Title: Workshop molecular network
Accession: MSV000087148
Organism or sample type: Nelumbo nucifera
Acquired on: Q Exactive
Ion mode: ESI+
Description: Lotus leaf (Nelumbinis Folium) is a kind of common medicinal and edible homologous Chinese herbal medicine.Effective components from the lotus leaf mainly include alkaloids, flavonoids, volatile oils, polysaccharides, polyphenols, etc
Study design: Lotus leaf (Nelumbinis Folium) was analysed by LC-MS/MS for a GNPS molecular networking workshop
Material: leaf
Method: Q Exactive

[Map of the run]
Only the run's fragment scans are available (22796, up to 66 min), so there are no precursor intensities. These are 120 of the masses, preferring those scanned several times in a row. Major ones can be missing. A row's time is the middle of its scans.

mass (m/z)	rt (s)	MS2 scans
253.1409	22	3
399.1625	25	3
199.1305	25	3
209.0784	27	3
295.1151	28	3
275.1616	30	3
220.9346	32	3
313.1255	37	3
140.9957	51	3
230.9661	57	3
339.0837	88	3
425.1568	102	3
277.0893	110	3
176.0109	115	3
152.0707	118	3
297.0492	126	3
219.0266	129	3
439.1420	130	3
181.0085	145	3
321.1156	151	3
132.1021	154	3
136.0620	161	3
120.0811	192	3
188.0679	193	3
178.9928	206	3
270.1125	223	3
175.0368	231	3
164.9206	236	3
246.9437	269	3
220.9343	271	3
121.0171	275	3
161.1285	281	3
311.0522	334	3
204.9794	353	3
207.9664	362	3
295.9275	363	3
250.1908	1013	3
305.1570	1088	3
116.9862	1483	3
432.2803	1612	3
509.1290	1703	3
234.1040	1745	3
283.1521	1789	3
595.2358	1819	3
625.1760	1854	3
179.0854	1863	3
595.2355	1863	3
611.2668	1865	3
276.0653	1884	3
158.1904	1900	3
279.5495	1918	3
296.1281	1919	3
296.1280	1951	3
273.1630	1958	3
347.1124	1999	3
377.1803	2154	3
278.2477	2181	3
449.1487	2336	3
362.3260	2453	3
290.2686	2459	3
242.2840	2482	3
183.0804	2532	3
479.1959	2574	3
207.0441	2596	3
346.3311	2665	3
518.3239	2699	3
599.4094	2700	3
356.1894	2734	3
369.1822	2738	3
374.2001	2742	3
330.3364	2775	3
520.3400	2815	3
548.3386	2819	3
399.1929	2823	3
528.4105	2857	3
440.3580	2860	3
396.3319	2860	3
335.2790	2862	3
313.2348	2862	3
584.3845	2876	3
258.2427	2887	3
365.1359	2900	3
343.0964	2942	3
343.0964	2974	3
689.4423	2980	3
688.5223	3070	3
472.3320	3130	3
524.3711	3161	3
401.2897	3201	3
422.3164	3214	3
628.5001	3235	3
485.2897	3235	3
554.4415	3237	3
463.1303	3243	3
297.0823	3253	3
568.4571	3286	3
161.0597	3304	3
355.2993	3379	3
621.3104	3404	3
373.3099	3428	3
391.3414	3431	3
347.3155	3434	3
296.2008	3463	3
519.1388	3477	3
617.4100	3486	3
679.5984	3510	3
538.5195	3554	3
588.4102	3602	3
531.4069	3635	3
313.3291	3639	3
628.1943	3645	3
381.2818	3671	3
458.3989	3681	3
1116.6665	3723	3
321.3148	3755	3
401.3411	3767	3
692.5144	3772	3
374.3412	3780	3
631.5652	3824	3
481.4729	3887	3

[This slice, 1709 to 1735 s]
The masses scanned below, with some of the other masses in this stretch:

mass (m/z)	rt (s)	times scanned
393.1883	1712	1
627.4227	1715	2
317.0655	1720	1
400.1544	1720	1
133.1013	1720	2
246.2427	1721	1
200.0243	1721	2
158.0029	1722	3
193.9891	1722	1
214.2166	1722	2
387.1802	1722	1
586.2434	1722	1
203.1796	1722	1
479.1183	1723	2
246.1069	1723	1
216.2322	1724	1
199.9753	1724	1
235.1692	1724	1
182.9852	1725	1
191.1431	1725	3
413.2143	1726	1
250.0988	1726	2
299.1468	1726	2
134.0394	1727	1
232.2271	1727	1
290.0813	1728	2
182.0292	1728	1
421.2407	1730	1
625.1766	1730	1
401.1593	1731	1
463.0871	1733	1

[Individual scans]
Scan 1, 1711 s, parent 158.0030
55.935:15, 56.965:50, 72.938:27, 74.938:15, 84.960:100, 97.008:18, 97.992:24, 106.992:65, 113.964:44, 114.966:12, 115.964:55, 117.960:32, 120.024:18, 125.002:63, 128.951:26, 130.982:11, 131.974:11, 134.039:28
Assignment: Reads as inorganic or metal-containing ion. Estimated probability 0.80.

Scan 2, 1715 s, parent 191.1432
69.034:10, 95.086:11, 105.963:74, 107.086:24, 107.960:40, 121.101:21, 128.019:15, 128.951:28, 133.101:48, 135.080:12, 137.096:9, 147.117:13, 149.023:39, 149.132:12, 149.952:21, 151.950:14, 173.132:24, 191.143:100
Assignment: Tentative composition C13H19O+.

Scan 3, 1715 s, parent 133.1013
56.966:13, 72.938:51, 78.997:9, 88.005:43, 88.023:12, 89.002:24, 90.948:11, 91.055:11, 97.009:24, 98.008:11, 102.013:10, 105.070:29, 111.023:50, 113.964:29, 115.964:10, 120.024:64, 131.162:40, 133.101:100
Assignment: Tentative composition C10H13+. Possibly formed in the source. Much of the strong signal is not assigned to this ion.

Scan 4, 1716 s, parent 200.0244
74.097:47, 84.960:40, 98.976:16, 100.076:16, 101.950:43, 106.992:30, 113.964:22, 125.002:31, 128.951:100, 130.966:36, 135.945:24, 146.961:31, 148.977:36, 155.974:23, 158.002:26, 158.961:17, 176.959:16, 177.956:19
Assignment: Reads as inorganic or metal-containing ion. Estimated probability 0.80.

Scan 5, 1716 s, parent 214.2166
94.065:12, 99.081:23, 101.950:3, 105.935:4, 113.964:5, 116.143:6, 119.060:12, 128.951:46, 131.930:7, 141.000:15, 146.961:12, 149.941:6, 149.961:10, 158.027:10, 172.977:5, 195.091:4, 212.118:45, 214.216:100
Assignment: Tentative composition C13H28NO+.

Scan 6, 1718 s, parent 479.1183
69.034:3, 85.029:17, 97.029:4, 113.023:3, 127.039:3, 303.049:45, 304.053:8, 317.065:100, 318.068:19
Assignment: The ion is C22H23O12+.

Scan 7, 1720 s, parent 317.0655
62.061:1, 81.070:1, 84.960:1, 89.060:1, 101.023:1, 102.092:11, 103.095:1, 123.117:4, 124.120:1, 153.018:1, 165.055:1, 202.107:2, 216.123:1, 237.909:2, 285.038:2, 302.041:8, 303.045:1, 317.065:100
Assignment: The ion is C16H13O7+.

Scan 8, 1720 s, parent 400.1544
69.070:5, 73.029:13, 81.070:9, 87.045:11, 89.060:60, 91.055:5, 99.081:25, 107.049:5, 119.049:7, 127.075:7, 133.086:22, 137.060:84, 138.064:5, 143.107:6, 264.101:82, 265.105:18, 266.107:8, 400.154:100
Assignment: Small ions: 143.107 C8H15O2+, 133.086 C6H13O3+, 127.075 C7H11O2+, 107.049 C7H7O+, 99.081 C6H11O+, 91.055 C7H7+, 89.060 C4H9O2+, 87.045 C4H7O2+, 81.070 C6H9+, 73.029 C3H5O2+.

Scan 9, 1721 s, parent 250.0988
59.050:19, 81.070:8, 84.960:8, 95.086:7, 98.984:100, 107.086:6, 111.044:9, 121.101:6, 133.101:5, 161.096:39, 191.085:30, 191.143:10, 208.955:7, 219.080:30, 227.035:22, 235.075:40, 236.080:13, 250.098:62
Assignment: Small ions: 161.096 C11H13O+, 133.101 C10H13+, 121.101 C9H13+, 107.086 C8H11+, 95.086 C7H11+, 81.070 C6H9+.

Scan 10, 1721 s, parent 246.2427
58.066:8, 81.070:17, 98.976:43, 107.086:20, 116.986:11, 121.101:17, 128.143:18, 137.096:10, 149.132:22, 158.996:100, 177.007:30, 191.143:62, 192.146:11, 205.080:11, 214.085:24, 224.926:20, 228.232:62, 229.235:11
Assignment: Ion C14H32NO2+, likely [M+H]+ of C14H31NO2; structure open. Much of the strong signal is not assigned to this ion.

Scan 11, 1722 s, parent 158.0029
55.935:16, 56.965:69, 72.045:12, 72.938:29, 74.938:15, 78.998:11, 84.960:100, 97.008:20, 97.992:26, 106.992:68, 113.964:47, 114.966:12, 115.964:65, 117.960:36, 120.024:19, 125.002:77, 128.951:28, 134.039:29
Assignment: Reads as inorganic or metal-containing ion. Estimated probability 0.80.

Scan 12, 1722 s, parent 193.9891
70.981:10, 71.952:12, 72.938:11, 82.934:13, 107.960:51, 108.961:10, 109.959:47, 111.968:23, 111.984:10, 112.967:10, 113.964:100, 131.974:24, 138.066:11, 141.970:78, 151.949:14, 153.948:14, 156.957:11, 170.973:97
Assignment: Reads as inorganic or metal-containing ion. Estimated probability 0.80.

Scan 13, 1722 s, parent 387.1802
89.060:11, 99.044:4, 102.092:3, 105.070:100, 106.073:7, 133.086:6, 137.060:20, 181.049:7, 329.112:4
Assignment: Ion C22H27O6+, likely [M+H]+ of C22H26O6; structure open. Estimated probability 0.92.
Assigned peaks: 181.049 C9H9O4+; 137.060 C8H9O2+; 105.070 C8H9+; 99.044 C5H7O2+
Possible structures for C22H26O6 [M+H]+ (probability): Cc1ccc(C2OC3COC(c4ccc(C)cc4)OC3C(C(O)CO)O2)cc1, p=43%; Cc1ccc(COC2OC3COC(c4ccc(C)cc4)OC3C(O)C2O)cc1, p=6%; Cc1ccccc1C1OC2COC(c3ccccc3C)OC2C(C(O)CO)O1, p=5%; Cc1cccc(C2OC3COC(c4cccc(C)c4)OC3C(C(O)CO)O2)c1, p=3%; something else, p=43%

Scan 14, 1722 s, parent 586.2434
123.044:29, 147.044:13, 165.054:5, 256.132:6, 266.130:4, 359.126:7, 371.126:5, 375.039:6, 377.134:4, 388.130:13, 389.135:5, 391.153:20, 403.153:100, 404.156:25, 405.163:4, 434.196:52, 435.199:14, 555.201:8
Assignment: Ion C34H36NO8+, likely [M+H]+ of C34H35NO8; structure open.

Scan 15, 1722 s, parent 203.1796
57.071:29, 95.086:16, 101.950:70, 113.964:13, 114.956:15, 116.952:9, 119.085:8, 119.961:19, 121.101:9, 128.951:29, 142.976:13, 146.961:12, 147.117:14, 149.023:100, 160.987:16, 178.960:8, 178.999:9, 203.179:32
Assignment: Tentative composition C15H23+. Much of the strong signal is not assigned to this ion.

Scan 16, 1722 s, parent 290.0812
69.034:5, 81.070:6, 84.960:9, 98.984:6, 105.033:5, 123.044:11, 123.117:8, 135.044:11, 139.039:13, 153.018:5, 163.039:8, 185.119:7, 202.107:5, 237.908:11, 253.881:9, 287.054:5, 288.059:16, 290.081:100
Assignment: Small ions: 139.039 C7H7O3+, 123.044 C7H7O2+, 105.033 C7H5O+, 81.070 C6H9+, 69.034 C4H5O+.

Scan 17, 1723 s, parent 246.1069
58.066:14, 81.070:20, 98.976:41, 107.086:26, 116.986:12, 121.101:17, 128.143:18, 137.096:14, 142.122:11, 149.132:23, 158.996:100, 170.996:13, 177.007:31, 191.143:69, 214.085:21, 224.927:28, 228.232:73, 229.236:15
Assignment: Small ions: 107.086 C8H11+, 81.070 C6H9+.

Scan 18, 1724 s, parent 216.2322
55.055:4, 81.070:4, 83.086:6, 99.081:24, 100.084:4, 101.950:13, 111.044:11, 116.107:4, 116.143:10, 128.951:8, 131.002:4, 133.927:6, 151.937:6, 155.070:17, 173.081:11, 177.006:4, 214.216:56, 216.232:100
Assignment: Ion C13H30NO+, likely [M+H]+ of C13H29NO; structure open.

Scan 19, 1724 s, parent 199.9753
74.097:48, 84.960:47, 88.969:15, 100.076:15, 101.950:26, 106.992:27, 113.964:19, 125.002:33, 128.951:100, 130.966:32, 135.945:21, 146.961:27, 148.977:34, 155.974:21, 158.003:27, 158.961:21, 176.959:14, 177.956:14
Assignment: Not annotated.

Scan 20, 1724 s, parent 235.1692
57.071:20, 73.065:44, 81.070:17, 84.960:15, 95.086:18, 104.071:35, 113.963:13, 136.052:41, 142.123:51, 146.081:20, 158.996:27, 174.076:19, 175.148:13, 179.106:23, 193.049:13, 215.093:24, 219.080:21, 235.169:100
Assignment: The ion is C15H23O2+.

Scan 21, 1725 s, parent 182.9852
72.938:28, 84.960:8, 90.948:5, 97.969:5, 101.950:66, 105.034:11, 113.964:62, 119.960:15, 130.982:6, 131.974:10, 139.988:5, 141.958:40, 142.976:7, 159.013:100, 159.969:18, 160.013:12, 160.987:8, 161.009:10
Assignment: Reads as inorganic or metal-containing ion. Estimated probability 0.80.

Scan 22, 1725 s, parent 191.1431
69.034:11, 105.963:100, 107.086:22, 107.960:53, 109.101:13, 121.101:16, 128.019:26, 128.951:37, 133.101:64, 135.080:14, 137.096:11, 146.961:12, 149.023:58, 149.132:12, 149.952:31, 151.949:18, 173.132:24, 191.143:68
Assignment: Tentative composition C13H19O+. Much of the strong signal is not assigned to this ion.

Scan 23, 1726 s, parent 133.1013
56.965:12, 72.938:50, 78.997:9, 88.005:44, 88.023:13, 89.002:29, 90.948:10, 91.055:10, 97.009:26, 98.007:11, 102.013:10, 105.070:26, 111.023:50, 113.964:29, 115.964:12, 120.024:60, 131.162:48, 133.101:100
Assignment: Tentative composition C10H13+. Possibly formed in the source. Much of the strong signal is not assigned to this ion.

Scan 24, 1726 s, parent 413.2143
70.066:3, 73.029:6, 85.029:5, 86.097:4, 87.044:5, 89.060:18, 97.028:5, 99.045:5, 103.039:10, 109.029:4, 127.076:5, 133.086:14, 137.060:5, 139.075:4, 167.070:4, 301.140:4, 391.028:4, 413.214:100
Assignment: Small ions: 137.060 C8H9O2+, 133.086 C6H13O3+, 127.076 C7H11O2+, 109.029 C6H5O2+, 103.039 C4H7O3+, 99.045 C5H7O2+, 97.028 C5H5O2+, 89.060 C4H9O2+, 87.044 C4H7O2+, 86.097 C5H12N+, 85.029 C4H5O2+, 73.029 C3H5O2+.

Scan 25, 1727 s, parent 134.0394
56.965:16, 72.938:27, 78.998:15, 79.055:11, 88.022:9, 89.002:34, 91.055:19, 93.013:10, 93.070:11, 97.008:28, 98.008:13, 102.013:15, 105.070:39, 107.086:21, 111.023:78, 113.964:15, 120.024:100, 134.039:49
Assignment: Precursor loses CH4O to 102.013.

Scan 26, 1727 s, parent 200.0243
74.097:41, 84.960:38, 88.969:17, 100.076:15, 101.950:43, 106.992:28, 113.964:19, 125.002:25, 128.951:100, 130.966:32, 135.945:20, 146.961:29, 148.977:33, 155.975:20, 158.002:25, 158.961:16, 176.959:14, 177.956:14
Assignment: Reads as inorganic or metal-containing ion. Estimated probability 0.80.

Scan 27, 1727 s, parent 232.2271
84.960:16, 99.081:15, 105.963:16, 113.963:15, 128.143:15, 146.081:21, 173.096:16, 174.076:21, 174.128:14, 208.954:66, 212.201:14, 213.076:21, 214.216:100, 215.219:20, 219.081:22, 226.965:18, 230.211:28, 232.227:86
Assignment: The ion is C13H30NO2+.

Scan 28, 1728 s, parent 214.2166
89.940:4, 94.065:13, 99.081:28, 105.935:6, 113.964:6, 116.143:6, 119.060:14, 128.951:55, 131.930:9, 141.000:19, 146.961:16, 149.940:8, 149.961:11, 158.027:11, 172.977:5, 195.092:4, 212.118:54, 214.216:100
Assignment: Tentative composition C13H28NO+. Much of the strong signal is not assigned to this ion.

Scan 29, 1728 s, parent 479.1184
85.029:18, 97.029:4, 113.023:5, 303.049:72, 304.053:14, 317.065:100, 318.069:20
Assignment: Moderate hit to Isorhamnetin-3-O-glucoside, COc1cc(-c2oc3cc(O)cc(O)c3c(=O)c2OC2OC(CO)C(O)C(O)C2O)ccc1O; C22H22O12 as [M+H]+. The formula is firmer than the structure. Belongs to Phenylpropanoids and polyketides > Flavonoids.
Assigned peaks: 317.065 C16H13O7+; 303.049 C15H11O7+; 97.029 C5H5O2+; 85.029 C4H5O2+

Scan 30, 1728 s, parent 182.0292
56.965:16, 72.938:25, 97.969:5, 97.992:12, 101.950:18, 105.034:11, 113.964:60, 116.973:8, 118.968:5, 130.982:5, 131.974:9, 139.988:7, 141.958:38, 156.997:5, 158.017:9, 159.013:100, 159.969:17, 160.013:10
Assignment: Reads as inorganic or metal-containing ion. Estimated probability 0.80.

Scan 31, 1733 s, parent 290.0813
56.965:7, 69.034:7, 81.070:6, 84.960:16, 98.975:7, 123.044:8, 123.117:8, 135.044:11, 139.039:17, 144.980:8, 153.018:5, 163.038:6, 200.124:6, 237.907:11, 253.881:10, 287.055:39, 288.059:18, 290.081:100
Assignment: Small ions: 153.018 C7H5O4+, 139.039 C7H7O3+, 123.044 C7H7O2+, 81.070 C6H9+, 69.034 C4H5O+.

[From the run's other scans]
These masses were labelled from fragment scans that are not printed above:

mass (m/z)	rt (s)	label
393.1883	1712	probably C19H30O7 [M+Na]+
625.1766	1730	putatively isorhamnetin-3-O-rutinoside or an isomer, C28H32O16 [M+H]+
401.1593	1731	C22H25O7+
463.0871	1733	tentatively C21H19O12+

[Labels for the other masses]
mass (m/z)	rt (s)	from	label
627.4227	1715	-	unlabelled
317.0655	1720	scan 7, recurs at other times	probably C16H13O7+ (perhaps background, or a peak's tail)
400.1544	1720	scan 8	unlabelled
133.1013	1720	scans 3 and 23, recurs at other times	tentatively C10H13+ (the spectrum may be mixed) (perhaps background, or a peak's tail)
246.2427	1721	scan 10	probably C14H31NO2 [M+H]+ (the spectrum may be mixed)
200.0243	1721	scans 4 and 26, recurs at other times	probably an inorganic or metal-containing ion (perhaps background, or a peak's tail)
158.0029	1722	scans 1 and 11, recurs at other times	probably an inorganic or metal-containing ion (perhaps background, or a peak's tail)
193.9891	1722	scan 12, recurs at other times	probably an inorganic or metal-containing ion (perhaps background, or a peak's tail)
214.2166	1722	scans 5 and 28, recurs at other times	tentatively C13H28NO+ (perhaps background, or a peak's tail)
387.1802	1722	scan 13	probably C22H26O6 [M+H]+
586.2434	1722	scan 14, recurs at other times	probably C34H35NO8 [M+H]+ (perhaps background, or a peak's tail)
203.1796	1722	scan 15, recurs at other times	tentatively C15H23+ (the spectrum may be mixed) (perhaps background, or a peak's tail)
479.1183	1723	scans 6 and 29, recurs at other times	tentatively Isorhamnetin-3-O-glucoside or an isomer, C22H22O12 [M+H]+ (perhaps background, or a peak's tail)
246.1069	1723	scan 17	unlabelled
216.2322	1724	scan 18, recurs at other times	probably C13H29NO [M+H]+ (perhaps background, or a peak's tail)
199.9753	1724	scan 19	unlabelled
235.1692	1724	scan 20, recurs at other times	probably C15H23O2+ (perhaps background, or a peak's tail)
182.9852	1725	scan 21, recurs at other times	probably an inorganic or metal-containing ion (perhaps background, or a peak's tail)
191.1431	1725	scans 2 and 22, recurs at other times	tentatively C13H19O+ (perhaps background, or a peak's tail)
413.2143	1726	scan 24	unlabelled
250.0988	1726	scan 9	unlabelled
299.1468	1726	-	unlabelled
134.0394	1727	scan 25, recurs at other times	unlabelled (perhaps background, or a peak's tail)
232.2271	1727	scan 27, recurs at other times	probably C13H30NO2+ (perhaps background, or a peak's tail)
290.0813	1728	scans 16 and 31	unlabelled
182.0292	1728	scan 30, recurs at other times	probably an inorganic or metal-containing ion (perhaps background, or a peak's tail)
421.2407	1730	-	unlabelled